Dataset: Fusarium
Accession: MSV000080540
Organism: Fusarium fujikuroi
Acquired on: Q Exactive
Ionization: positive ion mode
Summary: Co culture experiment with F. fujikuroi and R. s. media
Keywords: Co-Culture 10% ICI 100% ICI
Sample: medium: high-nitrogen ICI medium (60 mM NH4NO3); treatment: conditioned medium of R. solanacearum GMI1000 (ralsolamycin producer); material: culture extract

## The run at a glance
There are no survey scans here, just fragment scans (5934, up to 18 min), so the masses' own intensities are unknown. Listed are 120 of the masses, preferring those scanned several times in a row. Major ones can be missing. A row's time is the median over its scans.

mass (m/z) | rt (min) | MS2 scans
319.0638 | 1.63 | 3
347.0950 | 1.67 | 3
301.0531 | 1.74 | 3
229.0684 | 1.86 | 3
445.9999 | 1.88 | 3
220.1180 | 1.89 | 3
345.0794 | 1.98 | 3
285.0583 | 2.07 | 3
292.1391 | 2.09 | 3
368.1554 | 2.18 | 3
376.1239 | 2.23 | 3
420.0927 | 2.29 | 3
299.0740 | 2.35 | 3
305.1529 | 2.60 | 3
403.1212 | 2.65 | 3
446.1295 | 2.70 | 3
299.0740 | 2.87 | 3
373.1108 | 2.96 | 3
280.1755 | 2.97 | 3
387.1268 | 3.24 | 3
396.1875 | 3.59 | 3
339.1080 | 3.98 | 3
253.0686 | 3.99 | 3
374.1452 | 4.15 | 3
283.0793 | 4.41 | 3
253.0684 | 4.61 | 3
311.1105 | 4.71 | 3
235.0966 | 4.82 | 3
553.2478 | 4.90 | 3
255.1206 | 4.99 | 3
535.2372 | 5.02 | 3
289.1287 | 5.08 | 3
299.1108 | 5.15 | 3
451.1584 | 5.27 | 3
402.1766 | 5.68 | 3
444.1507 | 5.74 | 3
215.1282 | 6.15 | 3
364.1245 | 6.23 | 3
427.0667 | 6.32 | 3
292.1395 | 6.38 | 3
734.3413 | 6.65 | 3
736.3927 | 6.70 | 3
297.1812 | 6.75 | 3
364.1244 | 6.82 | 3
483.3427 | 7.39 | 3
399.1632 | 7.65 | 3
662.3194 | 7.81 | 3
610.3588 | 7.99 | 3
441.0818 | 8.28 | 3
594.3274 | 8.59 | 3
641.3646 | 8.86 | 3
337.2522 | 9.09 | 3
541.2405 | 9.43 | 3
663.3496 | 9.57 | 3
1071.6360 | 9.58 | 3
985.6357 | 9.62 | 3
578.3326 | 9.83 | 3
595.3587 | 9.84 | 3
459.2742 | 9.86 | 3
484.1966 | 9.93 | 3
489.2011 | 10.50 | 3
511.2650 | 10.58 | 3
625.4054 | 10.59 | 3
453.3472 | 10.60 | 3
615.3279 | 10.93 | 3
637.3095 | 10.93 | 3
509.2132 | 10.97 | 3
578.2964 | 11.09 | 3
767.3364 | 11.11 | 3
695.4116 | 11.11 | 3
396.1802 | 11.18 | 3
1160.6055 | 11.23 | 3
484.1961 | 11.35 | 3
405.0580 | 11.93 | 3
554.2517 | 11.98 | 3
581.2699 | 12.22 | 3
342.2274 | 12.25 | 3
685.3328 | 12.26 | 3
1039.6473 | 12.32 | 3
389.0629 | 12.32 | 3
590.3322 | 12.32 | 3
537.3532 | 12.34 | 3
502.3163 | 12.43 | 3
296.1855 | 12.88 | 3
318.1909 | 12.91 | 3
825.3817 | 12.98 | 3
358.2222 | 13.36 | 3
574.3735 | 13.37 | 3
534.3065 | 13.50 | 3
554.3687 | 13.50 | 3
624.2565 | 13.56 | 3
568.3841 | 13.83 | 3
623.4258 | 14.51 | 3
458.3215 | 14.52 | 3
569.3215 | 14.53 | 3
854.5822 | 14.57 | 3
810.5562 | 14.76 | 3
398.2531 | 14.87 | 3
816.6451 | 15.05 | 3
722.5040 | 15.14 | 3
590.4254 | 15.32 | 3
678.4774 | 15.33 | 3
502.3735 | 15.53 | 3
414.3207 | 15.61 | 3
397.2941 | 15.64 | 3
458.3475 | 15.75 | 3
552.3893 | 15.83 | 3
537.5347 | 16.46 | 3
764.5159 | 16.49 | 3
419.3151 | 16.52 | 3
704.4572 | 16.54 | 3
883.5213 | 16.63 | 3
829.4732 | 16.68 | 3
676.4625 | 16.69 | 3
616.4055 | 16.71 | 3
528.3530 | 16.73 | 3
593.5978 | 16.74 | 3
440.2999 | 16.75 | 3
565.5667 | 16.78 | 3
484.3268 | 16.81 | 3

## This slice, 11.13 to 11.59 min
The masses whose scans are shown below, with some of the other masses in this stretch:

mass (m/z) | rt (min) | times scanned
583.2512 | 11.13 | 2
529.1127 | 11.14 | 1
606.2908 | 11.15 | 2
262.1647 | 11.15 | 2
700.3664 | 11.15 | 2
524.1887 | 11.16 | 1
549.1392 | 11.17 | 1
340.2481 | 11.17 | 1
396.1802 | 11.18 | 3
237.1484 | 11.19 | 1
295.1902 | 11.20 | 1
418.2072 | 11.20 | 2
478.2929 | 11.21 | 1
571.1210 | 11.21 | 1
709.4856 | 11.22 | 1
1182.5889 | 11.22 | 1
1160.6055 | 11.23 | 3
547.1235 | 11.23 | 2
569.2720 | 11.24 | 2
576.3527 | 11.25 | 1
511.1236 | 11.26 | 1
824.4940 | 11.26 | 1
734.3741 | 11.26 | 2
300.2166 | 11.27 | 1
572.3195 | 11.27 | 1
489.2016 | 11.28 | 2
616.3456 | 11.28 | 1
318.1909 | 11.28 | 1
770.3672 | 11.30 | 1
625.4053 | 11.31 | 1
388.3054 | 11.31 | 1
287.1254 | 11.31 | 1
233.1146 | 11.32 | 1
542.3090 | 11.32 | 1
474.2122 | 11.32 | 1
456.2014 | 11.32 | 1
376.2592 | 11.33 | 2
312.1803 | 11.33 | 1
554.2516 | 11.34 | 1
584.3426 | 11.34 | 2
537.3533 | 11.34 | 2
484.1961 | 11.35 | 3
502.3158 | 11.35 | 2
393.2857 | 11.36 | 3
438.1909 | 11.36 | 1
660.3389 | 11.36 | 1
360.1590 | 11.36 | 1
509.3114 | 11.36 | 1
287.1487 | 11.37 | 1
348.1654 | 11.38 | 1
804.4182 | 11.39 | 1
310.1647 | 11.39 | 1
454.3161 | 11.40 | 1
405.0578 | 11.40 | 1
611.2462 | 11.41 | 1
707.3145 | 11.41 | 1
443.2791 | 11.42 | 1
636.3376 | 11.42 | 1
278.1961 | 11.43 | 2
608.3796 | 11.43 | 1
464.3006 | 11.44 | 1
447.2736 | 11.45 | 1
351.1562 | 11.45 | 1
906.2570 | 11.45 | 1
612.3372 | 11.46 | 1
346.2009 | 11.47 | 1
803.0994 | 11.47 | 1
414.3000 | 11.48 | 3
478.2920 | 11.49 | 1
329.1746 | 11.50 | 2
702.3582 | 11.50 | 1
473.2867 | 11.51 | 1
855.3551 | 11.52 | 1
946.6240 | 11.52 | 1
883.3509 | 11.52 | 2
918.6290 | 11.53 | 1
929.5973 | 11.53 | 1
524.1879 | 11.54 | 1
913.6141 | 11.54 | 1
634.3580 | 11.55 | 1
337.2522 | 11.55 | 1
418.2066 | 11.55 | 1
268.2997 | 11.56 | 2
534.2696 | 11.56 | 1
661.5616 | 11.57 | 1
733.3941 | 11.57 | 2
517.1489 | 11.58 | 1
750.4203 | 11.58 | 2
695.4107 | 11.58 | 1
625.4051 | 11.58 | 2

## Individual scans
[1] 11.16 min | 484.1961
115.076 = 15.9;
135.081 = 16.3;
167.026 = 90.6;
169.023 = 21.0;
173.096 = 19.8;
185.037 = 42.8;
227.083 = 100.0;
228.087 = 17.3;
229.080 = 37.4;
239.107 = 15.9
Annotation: Composition C26H30NO8+; not identified further. A better scan would help confirm this.

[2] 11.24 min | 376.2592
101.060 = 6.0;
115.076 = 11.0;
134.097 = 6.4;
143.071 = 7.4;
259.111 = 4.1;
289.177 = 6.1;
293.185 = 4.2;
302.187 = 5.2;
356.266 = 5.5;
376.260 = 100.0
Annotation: Best ion formula, uncertain: C21H34N3O3+. Estimated probability 0.70.
Peak formulas, by exact mass: m/z 101.060 C5H9O2+; m/z 115.076 C6H11O2+; m/z 134.097 C9H12N+; m/z 302.187 C17H24N3O2+; m/z 376.260 C21H34N3O3+ precursor
Possible structures for C21H33N3O3 [M+H]+ (probability): CC(C)(C)C(=O)Nc1cc(NC(=O)C(C)(C)C)cc(NC(=O)C(C)(C)C)c1 (0.36); other (0.64)

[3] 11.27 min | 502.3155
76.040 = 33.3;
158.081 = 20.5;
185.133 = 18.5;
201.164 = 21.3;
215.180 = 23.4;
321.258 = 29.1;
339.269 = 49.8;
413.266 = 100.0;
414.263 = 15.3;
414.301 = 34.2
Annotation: Best ion formula, uncertain: C29H44NO6+. Another ion of the same compound would help confirm this. Estimated probability 0.78.
Peak formulas, by exact mass: m/z 76.040 C2H6NO2+; m/z 158.081 C7H12NO3+; m/z 185.133 C14H17+; m/z 201.164 C15H21+; m/z 215.180 C16H23+; m/z 321.258 C24H33+; m/z 339.269 C24H35O+; m/z 414.301 C26H40NO3+

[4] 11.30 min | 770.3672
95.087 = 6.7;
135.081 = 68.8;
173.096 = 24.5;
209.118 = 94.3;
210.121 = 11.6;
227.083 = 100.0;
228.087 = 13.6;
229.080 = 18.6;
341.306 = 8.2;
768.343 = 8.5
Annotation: By mass alone: 135.081 C9H11O+, 95.087 C7H11+.

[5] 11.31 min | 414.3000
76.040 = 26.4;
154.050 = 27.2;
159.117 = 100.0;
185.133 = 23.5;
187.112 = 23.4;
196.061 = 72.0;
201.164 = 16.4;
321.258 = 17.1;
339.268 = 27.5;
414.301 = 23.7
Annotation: C26H40NO3+; most likely C26H43NO5 as [M+H-2H2O]+. No structure assigned. Estimated probability 0.76. Likely class: Steroids and steroid derivatives.
Peak formulas, by exact mass: m/z 76.040 C2H6NO2+; m/z 154.050 C7H8NO3+; m/z 159.117 C12H15+; m/z 185.133 C14H17+; m/z 187.112 C13H15O+; m/z 201.164 C15H21+; m/z 321.258 C24H33+; m/z 339.268 C24H35O+; m/z 414.301 C26H40NO3+ precursor

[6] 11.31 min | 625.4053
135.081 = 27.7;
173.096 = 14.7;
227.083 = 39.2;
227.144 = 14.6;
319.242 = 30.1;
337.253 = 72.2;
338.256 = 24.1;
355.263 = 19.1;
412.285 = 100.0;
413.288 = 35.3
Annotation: C33H57N2O9+; most likely C33H53NO9 as [M+NH4]+. No structure assigned. Estimated probability 0.82.
Peak formulas, by exact mass: m/z 135.081 C9H11O+; m/z 173.096 C12H13O+; m/z 227.144 C16H19O+; m/z 319.242 C24H31+; m/z 337.253 C24H33O+; m/z 355.263 C24H35O2+; m/z 412.285 C23H40O6+•
Possible structures for C33H53NO9 [M+NH4]+ (probability): CC(CCC(=O)NCC(=O)O)C1CCC2C3C(O)CC4CC(OC(=O)CCCCCC(=O)O)CCC4(C)C3CC(O)C12C (in silico) (0.21); other (0.79)

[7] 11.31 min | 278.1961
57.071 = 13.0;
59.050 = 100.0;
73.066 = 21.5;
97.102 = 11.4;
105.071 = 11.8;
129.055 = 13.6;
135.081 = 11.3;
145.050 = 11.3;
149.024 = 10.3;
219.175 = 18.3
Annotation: C13H28NO5+; most likely C13H24O5 as [M+NH4]+. No structure assigned. Estimated probability 0.79.
Peak formulas, by exact mass: m/z 57.071 C4H9+; m/z 59.050 C3H7O+; m/z 73.066 C4H9O+; m/z 97.102 C7H13+; m/z 105.071 C8H9+; m/z 129.055 C6H9O3+; m/z 135.081 C9H11O+; m/z 145.050 C6H9O4+

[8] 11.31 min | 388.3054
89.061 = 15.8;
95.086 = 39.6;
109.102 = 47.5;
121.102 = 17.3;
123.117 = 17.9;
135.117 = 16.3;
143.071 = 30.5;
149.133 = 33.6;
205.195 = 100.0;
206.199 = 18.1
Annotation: C21H42NO5+; most likely C21H38O5 as [M+NH4]+. No structure assigned. Estimated probability 0.84.
Peak formulas, by exact mass: m/z 95.086 C7H11+; m/z 109.102 C8H13+; m/z 121.102 C9H13+; m/z 123.117 C9H15+; m/z 135.117 C10H15+; m/z 149.133 C11H17+; m/z 205.195 C15H25+

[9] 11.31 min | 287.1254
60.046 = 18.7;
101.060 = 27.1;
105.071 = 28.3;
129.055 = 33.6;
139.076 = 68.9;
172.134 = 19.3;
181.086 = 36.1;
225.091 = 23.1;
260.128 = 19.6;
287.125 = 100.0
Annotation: By mass alone: 129.055 C6H9O3+, 105.071 C8H9+, 101.060 C5H9O2+.

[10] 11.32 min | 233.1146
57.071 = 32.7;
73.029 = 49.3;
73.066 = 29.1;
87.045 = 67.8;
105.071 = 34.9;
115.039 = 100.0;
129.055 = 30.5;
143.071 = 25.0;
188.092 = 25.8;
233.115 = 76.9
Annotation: Composition C12H18NaO3+; not identified further. Another ion of the same compound would help confirm this. Estimated probability 0.91.
Peak formulas, by exact mass: m/z 57.071 C4H9+; m/z 73.029 C3H5O2+; m/z 73.066 C4H9O+; m/z 87.045 C4H7O2+; m/z 105.071 C8H9+; m/z 115.039 C5H7O3+; m/z 129.055 C6H9O3+; m/z 233.115 C12H18NaO3+ precursor

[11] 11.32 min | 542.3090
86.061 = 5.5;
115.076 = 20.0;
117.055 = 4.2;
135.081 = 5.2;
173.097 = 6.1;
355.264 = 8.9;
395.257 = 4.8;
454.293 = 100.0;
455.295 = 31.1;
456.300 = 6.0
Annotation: Composition C29H45NNaO7+; not identified further. Another ion of the same compound would help confirm this. Estimated probability 0.90.
Peak formulas, by exact mass: m/z 86.061 C4H8NO+; m/z 115.076 C6H11O2+; m/z 117.055 C5H9O3+; m/z 135.081 C9H11O+; m/z 173.097 C12H13O+; m/z 355.264 C24H35O2+; m/z 395.257 C24H36NaO3+; m/z 454.293 C26H41NNaO4+

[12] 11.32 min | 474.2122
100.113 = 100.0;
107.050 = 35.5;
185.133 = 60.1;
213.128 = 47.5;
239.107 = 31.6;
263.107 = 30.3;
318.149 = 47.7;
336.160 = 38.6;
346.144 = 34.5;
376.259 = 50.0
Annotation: C25H32NO8+; most likely C25H31NO8 as [M+H]+. No structure assigned. A better scan would help confirm this. Estimated probability 0.79.
Peak formulas, by exact mass: m/z 100.113 C6H14N+; m/z 107.050 C7H7O+; m/z 185.133 C14H17+; m/z 213.128 C15H17O+; m/z 239.107 C16H15O2+; m/z 263.107 C18H15O2+; m/z 336.160 C21H22NO3+; m/z 346.144 C22H20NO3+

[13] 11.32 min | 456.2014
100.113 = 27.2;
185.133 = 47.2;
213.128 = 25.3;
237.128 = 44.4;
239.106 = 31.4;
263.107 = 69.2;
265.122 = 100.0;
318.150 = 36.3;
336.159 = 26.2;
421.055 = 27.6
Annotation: C25H30NO7+; most likely C25H29NO7 as [M+H]+. No structure assigned. Estimated probability 0.79.
Peak formulas, by exact mass: m/z 100.113 C6H14N+; m/z 185.133 C14H17+; m/z 213.128 C15H17O+; m/z 237.128 C17H17O+; m/z 239.106 C16H15O2+; m/z 263.107 C18H15O2+; m/z 265.122 C18H17O2+; m/z 318.150 C21H20NO2+; m/z 336.159 C21H22NO3+

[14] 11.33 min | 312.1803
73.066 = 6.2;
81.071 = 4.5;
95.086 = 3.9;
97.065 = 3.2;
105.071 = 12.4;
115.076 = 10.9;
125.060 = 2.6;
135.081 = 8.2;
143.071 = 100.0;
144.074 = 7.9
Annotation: C16H26NO5+; most likely C16H22O5 as [M+NH4]+. No structure assigned. Estimated probability 0.98.
Peak formulas, by exact mass: m/z 73.066 C4H9O+; m/z 81.071 C6H9+; m/z 105.071 C8H9+; m/z 115.076 C6H11O2+; m/z 135.081 C9H11O+

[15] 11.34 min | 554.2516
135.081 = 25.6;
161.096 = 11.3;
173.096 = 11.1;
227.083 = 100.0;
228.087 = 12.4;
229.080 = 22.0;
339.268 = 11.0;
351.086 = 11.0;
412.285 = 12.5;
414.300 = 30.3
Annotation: Best ion formula, uncertain: C28H41ClNO8+. Estimated probability 0.68.
Peak formulas, by exact mass: m/z 135.081 C9H11O+; m/z 161.096 C11H13O+; m/z 173.096 C12H13O+; m/z 227.083 C12H16ClO2+; m/z 351.086 C14H20ClO8+; m/z 412.285 C26H38NO3+; m/z 414.300 C26H40NO3+

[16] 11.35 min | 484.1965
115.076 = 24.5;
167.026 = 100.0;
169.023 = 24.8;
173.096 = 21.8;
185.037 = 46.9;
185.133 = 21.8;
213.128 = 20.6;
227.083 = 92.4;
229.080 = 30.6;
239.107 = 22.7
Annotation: C26H30NO8+; most likely C26H29NO8 as [M+H]+. No structure assigned. A better scan would help confirm this. Estimated probability 0.81.
Peak formulas, by exact mass: m/z 115.076 C6H11O2+; m/z 173.096 C12H13O+; m/z 185.133 C14H17+; m/z 213.128 C15H17O+; m/z 239.107 C16H15O2+

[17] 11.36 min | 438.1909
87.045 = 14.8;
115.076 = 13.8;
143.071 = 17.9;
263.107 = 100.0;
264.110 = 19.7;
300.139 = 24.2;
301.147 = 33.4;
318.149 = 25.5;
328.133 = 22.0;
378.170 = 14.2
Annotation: Appears at about the same time as scan 13, and together they fit one molecule, C25H29NO7, as [M+H]+ there and [M+H-H2O]+ here. So this ion is probably C25H28NO6+.
Peak formulas, by exact mass: m/z 87.045 C4H7O2+; m/z 115.076 C6H11O2+; m/z 263.107 C18H15O2+; m/z 300.139 C21H18NO+; m/z 301.147 C21H19NO+•; m/z 318.149 C21H20NO2+; m/z 328.133 C22H18NO2+; m/z 378.170 C23H24NO4+

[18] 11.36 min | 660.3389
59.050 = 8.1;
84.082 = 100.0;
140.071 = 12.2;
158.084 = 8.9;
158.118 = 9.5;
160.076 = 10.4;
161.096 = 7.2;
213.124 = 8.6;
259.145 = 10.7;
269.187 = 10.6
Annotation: C36H46N5O7+; most likely C36H45N5O7 as [M+H]+. No structure assigned. Estimated probability 0.96.
Peak formulas, by exact mass: m/z 59.050 C3H7O+; m/z 84.082 C5H10N+; m/z 140.071 C7H10NO2+; m/z 158.118 C8H16NO2+; m/z 160.076 C10H10NO+; m/z 161.096 C11H13O+; m/z 213.124 C10H17N2O3+; m/z 259.145 C15H19N2O2+; m/z 269.187 C14H25N2O3+

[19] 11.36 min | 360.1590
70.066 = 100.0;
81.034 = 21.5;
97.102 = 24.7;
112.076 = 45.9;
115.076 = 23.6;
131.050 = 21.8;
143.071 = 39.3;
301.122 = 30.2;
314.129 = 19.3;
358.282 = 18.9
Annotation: Best ion formula, uncertain: C23H22NO3+. A better scan would help confirm this. Estimated probability 0.75.
Peak formulas, by exact mass: m/z 70.066 C4H8N+; m/z 81.034 C5H5O+; m/z 97.102 C7H13+; m/z 112.076 C6H10NO+; m/z 115.076 C6H11O2+; m/z 131.050 C9H7O+; m/z 301.122 C21H17O2+

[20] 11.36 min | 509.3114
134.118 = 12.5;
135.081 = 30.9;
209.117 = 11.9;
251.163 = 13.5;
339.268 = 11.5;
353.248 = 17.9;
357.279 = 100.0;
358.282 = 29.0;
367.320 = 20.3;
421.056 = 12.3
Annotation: C28H45O8+; most likely C28H44O8 as [M+H]+. No structure assigned. Estimated probability 0.75.
Peak formulas, by exact mass: m/z 135.081 C9H11O+; m/z 209.117 C12H17O3+; m/z 339.268 C24H35O+; m/z 357.279 C24H37O2+

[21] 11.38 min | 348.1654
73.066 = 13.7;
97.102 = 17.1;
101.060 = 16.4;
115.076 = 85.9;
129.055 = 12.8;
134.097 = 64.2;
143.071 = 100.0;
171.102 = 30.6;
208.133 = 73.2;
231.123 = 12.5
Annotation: Best ion formula, uncertain: C15H26NO8+. Estimated probability 0.79.
Peak formulas, by exact mass: m/z 73.066 C4H9O+; m/z 97.102 C7H13+; m/z 101.060 C5H9O2+; m/z 115.076 C6H11O2+; m/z 129.055 C6H9O3+; m/z 171.102 C9H15O3+; m/z 208.133 C12H18NO2+; m/z 231.123 C11H19O5+

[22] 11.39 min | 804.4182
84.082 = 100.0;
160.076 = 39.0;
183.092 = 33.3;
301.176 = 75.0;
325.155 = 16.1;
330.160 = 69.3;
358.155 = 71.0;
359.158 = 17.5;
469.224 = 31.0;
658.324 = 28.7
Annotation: By mass alone: 84.082 C5H10N+. Commonly read as 84.082 (lysine or pipecolate immonium), though other structures fit.

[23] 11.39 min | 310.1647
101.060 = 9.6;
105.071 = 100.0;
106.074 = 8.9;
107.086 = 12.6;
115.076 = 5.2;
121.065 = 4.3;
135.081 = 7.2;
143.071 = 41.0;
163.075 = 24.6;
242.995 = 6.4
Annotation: Composition C16H24NO5+; not identified further. Estimated probability 0.95.
Peak formulas, by exact mass: m/z 101.060 C5H9O2+; m/z 105.071 C8H9+; m/z 107.086 C8H11+; m/z 115.076 C6H11O2+; m/z 121.065 C8H9O+; m/z 135.081 C9H11O+; m/z 163.075 C10H11O2+

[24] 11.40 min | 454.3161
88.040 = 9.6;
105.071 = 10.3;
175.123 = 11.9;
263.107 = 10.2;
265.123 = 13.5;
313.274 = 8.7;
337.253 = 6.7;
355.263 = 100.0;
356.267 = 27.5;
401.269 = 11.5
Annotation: C25H44NO6+; most likely C25H40O6 as [M+NH4]+. No structure assigned. Estimated probability 0.73.
Peak formulas, by exact mass: m/z 105.071 C8H9+; m/z 313.274 C19H37O3+; m/z 337.253 C24H33O+; m/z 355.263 C24H35O2+; m/z 401.269 C25H37O4+

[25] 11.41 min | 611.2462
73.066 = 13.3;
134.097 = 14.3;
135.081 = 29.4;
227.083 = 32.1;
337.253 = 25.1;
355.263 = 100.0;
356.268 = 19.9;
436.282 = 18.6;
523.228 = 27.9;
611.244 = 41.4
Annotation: By mass alone: 135.081 C9H11O+, 134.097 C9H12N+.

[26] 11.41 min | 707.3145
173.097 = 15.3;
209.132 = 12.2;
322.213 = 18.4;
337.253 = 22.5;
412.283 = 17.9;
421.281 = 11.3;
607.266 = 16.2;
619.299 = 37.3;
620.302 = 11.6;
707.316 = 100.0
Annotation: Unassigned.

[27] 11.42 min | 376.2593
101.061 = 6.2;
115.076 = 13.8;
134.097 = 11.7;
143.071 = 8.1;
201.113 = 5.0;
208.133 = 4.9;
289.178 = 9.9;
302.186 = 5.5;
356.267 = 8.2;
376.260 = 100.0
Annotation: C21H34N3O3+; most likely C21H33N3O3 as [M+H]+. No structure assigned. Estimated probability 0.70.
Peak formulas, by exact mass: m/z 101.061 C5H9O2+; m/z 115.076 C6H11O2+; m/z 134.097 C9H12N+; m/z 208.133 C12H18NO2+; m/z 302.186 C17H24N3O2+; m/z 376.260 C21H34N3O3+ precursor
Possible structures for C21H33N3O3 [M+H]+ (probability): CC(C)(C)C(=O)Nc1cc(NC(=O)C(C)(C)C)cc(NC(=O)C(C)(C)C)c1 (0.36); other (0.64)

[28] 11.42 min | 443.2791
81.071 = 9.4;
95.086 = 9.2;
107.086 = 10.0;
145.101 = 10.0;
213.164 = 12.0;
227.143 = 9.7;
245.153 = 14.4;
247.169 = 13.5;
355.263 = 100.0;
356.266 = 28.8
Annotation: Best ion formula, uncertain: C27H39O5+. Estimated probability 0.54.
Peak formulas, by exact mass: m/z 81.071 C6H9+; m/z 95.086 C7H11+; m/z 107.086 C8H11+; m/z 145.101 C11H13+; m/z 213.164 C16H21+; m/z 227.143 C16H19O+; m/z 245.153 C16H21O2+; m/z 247.169 C16H23O2+; m/z 355.263 C24H35O2+
Possible structures for C27H42O7 [M+H-2H2O]+ (probability): CC(=O)C(=O)OC1CCC2(C)C(C1)CC(O)C1C2CC(O)C2(C)C(C(C)CCC(=O)O)CCC12 (0.23); COC(=O)CCC(C)C1CCC2C3C(OC=O)CC4CC(O)CCC4(C)C3CC(OC=O)C12C (0.04); other (0.73)

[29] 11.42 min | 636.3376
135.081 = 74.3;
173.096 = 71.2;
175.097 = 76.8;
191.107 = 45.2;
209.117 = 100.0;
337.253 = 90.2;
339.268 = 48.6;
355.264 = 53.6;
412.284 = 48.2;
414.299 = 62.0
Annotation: By mass alone: 135.081 C9H11O+.

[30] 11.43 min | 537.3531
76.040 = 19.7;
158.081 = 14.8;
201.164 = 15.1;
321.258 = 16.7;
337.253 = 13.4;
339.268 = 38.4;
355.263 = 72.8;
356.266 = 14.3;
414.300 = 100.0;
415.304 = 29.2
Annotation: Tentatively CC(CCC(=O)NCC(=O)O)C1CCC2C3C(O)CC4CC(NC(CO)C(=O)O)CCC4(C)C3CCC12C or a related isomer (C29H48N2O7, [M+H]+). Estimated probability 0.68.
Peak formulas, by exact mass: m/z 76.040 C2H6NO2+; m/z 158.081 C7H12NO3+; m/z 201.164 C15H21+; m/z 339.268 C24H35O+; m/z 355.263 C24H35O2+; m/z 414.300 C26H40NO3+

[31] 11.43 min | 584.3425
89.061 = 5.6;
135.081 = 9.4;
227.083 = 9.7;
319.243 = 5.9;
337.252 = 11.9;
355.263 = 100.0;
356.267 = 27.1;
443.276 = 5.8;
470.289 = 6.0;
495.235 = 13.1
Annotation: Best ion formula, uncertain: C30H50NO10+. Estimated probability 0.50.
Peak formulas, by exact mass: m/z 89.061 C4H9O2+; m/z 135.081 C9H11O+; m/z 319.243 C24H31+; m/z 355.263 C24H35O2+

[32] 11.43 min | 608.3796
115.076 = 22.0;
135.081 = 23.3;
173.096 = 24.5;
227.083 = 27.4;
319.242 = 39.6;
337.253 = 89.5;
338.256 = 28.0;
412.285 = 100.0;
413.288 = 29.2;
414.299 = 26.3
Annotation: C33H54NO9+; most likely C33H53NO9 as [M+H]+. No structure assigned. Estimated probability 0.82.
Peak formulas, by exact mass: m/z 115.076 C6H11O2+; m/z 135.081 C9H11O+; m/z 173.096 C12H13O+; m/z 319.242 C24H31+; m/z 337.253 C24H33O+; m/z 412.285 C26H38NO3+
Possible structures for C33H53NO9 [M+H]+ (probability): CC(CCC(=O)NCC(=O)O)C1CCC2C3C(O)CC4CC(OC(=O)CCCCCC(=O)O)CCC4(C)C3CC(O)C12C (in silico) (0.12); CC(CCC(=O)NCC(=O)O)C1CCC2C3C(O)CC4CC(O)CCC4(C)C3CC(OC(=O)CCCCCC(=O)O)C12C (in silico) (0.03); other (0.85)

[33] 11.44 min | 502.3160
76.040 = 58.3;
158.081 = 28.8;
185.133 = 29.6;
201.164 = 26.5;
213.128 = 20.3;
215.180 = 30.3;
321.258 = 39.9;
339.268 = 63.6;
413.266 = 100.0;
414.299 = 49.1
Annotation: Best ion formula, uncertain: C29H44NO6+. Another ion of the same compound would help confirm this. Estimated probability 0.77.
Peak formulas, by exact mass: m/z 76.040 C2H6NO2+; m/z 158.081 C7H12NO3+; m/z 185.133 C14H17+; m/z 201.164 C15H21+; m/z 213.128 C15H17O+; m/z 215.180 C16H23+; m/z 321.258 C24H33+; m/z 339.268 C24H35O+

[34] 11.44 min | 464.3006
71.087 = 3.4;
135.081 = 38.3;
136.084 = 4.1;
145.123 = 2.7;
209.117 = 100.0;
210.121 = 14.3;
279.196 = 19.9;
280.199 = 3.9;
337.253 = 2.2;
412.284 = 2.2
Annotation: C26H42NO6+; most likely C26H38O6 as [M+NH4]+. No structure assigned. Estimated probability 0.99. Likely class: Benzene and substituted derivatives.
Peak formulas, by exact mass: m/z 135.081 C9H11O+; m/z 209.117 C12H17O3+; m/z 279.196 C17H27O3+

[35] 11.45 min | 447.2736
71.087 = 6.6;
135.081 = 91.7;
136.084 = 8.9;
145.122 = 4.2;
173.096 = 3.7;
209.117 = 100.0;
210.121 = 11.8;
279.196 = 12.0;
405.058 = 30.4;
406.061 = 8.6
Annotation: Appears at about the same time as scan 34, and together they fit one molecule, C26H38O6, as [M+NH4]+ there and [M+H]+ here. That would make the ion C26H39O6+.
Peak formulas, by exact mass: m/z 71.087 C5H11+; m/z 135.081 C9H11O+; m/z 145.122 C8H17O2+; m/z 209.117 C12H17O3+; m/z 279.196 C17H27O3+

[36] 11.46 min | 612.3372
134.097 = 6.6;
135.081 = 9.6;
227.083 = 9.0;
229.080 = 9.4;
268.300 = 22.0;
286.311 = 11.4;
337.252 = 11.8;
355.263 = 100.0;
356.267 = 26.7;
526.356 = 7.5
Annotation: By mass alone: 135.081 C9H11O+, 134.097 C9H12N+.

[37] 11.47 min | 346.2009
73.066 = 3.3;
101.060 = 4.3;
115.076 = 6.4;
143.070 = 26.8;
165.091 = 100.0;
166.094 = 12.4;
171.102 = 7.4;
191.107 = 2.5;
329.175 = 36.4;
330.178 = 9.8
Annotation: Composition C20H28NO4+; not identified further. Estimated probability 1.00.
Peak formulas, by exact mass: m/z 101.060 C5H9O2+; m/z 115.076 C6H11O2+; m/z 165.091 C10H13O2+; m/z 171.102 C9H15O3+; m/z 329.175 C20H25O4+

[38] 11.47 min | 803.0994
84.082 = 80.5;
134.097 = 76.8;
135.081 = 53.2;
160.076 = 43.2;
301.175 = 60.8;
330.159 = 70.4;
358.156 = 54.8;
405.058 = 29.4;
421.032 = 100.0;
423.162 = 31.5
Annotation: By mass alone: 135.081 C9H11O+, 134.097 C9H12N+, 84.082 C5H10N+. Commonly read as 84.082 (lysine or pipecolate immonium), though other structures fit.

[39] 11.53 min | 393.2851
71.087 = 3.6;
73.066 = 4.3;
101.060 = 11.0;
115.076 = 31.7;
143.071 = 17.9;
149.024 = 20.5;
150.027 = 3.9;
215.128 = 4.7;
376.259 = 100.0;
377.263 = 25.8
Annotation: Best ion formula, uncertain: C21H37N4O3+. Estimated probability 0.64.
Peak formulas, by exact mass: m/z 73.066 C4H9O+; m/z 101.060 C5H9O2+; m/z 115.076 C6H11O2+; m/z 149.024 C8H5O3+; m/z 376.259 C21H34N3O3+

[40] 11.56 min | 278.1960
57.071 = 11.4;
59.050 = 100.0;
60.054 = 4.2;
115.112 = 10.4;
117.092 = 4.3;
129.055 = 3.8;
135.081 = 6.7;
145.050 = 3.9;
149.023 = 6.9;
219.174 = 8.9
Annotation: C13H28NO5+; most likely C13H24O5 as [M+NH4]+. No structure assigned. Estimated probability 0.79.
Peak formulas, by exact mass: m/z 57.071 C4H9+; m/z 59.050 C3H7O+; m/z 115.112 C7H15O+; m/z 117.092 C6H13O2+; m/z 135.081 C9H11O+

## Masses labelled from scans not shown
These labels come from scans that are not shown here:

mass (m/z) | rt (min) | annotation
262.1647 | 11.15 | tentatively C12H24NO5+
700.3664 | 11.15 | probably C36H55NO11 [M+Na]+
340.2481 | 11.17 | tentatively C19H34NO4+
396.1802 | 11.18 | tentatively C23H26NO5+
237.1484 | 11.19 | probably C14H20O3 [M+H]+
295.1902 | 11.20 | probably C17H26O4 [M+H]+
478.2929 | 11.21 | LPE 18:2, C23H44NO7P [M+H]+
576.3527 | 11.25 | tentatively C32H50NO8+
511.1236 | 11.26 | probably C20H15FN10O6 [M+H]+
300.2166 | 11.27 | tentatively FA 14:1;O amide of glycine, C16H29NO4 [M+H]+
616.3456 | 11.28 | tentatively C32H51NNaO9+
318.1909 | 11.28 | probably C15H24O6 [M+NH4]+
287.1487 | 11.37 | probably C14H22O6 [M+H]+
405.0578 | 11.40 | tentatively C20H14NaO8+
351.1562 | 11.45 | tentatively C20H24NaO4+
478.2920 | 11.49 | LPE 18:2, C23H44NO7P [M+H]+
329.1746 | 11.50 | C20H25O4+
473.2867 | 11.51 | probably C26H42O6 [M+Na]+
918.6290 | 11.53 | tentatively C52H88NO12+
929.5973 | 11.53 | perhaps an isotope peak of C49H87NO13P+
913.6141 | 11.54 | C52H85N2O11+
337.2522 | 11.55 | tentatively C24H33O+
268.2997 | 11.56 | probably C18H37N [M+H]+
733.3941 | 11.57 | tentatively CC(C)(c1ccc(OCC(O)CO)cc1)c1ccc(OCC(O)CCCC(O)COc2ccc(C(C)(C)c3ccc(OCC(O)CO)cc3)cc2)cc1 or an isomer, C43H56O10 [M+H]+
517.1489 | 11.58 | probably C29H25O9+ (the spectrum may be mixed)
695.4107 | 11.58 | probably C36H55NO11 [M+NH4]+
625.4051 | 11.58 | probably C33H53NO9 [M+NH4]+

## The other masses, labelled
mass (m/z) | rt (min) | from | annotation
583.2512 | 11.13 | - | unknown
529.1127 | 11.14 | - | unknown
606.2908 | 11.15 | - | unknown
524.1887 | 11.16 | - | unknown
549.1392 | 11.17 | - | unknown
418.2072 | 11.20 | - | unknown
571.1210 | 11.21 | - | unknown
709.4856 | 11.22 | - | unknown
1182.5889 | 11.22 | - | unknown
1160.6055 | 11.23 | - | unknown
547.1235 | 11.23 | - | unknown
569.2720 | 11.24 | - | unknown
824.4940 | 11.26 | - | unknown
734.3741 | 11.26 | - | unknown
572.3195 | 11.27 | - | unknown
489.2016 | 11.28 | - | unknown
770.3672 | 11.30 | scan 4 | unknown
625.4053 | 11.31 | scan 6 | probably C33H53NO9 [M+NH4]+
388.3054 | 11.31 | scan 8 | probably C21H38O5 [M+NH4]+
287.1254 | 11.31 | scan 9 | unknown
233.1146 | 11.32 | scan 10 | probably C12H18NaO3+
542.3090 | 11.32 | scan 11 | probably C29H45NNaO7+
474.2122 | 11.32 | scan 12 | probably C25H31NO8 [M+H]+
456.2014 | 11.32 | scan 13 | probably C25H29NO7 [M+H]+
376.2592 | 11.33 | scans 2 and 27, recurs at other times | probably C21H33N3O3 [M+H]+ (perhaps background, or a peak's tail)
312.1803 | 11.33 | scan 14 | probably C16H22O5 [M+NH4]+
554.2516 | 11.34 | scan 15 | tentatively C28H41ClNO8+
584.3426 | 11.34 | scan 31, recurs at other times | tentatively C30H50NO10+ (perhaps background, or a peak's tail)
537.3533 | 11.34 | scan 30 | tentatively CC(CCC(=O)NCC(=O)O)C1CCC2C3C(O)CC4CC(NC(CO)C(=O)O)CCC4(C)C3CCC12C or an isomer, C29H48N2O7 [M+H]+
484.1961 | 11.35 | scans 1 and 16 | probably C26H29NO8 [M+H]+
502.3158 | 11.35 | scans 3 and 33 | tentatively C29H44NO6+
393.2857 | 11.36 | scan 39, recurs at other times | tentatively C21H37N4O3+ (perhaps background, or a peak's tail)
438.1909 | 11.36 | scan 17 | probably C25H27NO6 [M+H]+
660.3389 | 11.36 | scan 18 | probably C36H45N5O7 [M+H]+
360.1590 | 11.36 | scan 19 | tentatively C23H22NO3+
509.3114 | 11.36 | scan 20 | probably C28H44O8 [M+H]+
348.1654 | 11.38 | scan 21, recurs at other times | tentatively C15H26NO8+ (perhaps background, or a peak's tail)
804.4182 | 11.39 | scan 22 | unknown
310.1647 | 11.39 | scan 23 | C16H24NO5+
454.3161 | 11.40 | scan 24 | probably C25H40O6 [M+NH4]+
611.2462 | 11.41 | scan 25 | unknown
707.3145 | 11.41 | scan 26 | unknown
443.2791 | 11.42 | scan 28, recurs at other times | tentatively C27H39O5+ (perhaps background, or a peak's tail)
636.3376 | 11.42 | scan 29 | unknown
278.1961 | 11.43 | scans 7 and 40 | probably C13H24O5 [M+NH4]+
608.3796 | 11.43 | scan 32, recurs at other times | probably C33H53NO9 [M+H]+ (perhaps background, or a peak's tail)
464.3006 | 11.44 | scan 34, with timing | probably [M+NH4]+ of the molecule that gives 447.2736 (C26H38O6)
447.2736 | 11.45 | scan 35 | probably C26H38O6 [M+H]+
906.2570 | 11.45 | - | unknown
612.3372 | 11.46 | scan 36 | unknown
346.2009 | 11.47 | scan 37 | C20H28NO4+
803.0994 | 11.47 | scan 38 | unknown
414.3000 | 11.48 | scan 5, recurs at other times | probably C26H43NO5 [M+H-2H2O]+ (perhaps background, or a peak's tail)
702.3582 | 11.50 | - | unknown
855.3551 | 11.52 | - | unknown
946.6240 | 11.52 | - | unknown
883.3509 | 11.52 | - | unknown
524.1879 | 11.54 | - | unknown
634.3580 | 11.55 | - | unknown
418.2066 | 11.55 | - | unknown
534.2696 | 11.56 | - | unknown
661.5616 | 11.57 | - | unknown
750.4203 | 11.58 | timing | probably [M+NH4]+ of the molecule that gives 733.3941 (C43H56O10)

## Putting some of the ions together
- At 11.45 min, 2 masses probably come from one molecule, C26H38O6: 447.2736 [M+H]+ and 464.3006 [M+NH4]+.
- At 11.57 min, 2 masses probably come from one molecule, tentatively CC(C)(c1ccc(OCC(O)CO)cc1)c1ccc(OCC(O)CCCC(O)COc2ccc(C(C)(C)c3ccc(OCC(O)CO)cc3)cc2)cc1 or an isomer (C43H56O10): 733.3941 [M+H]+ and 750.4203 [M+NH4]+.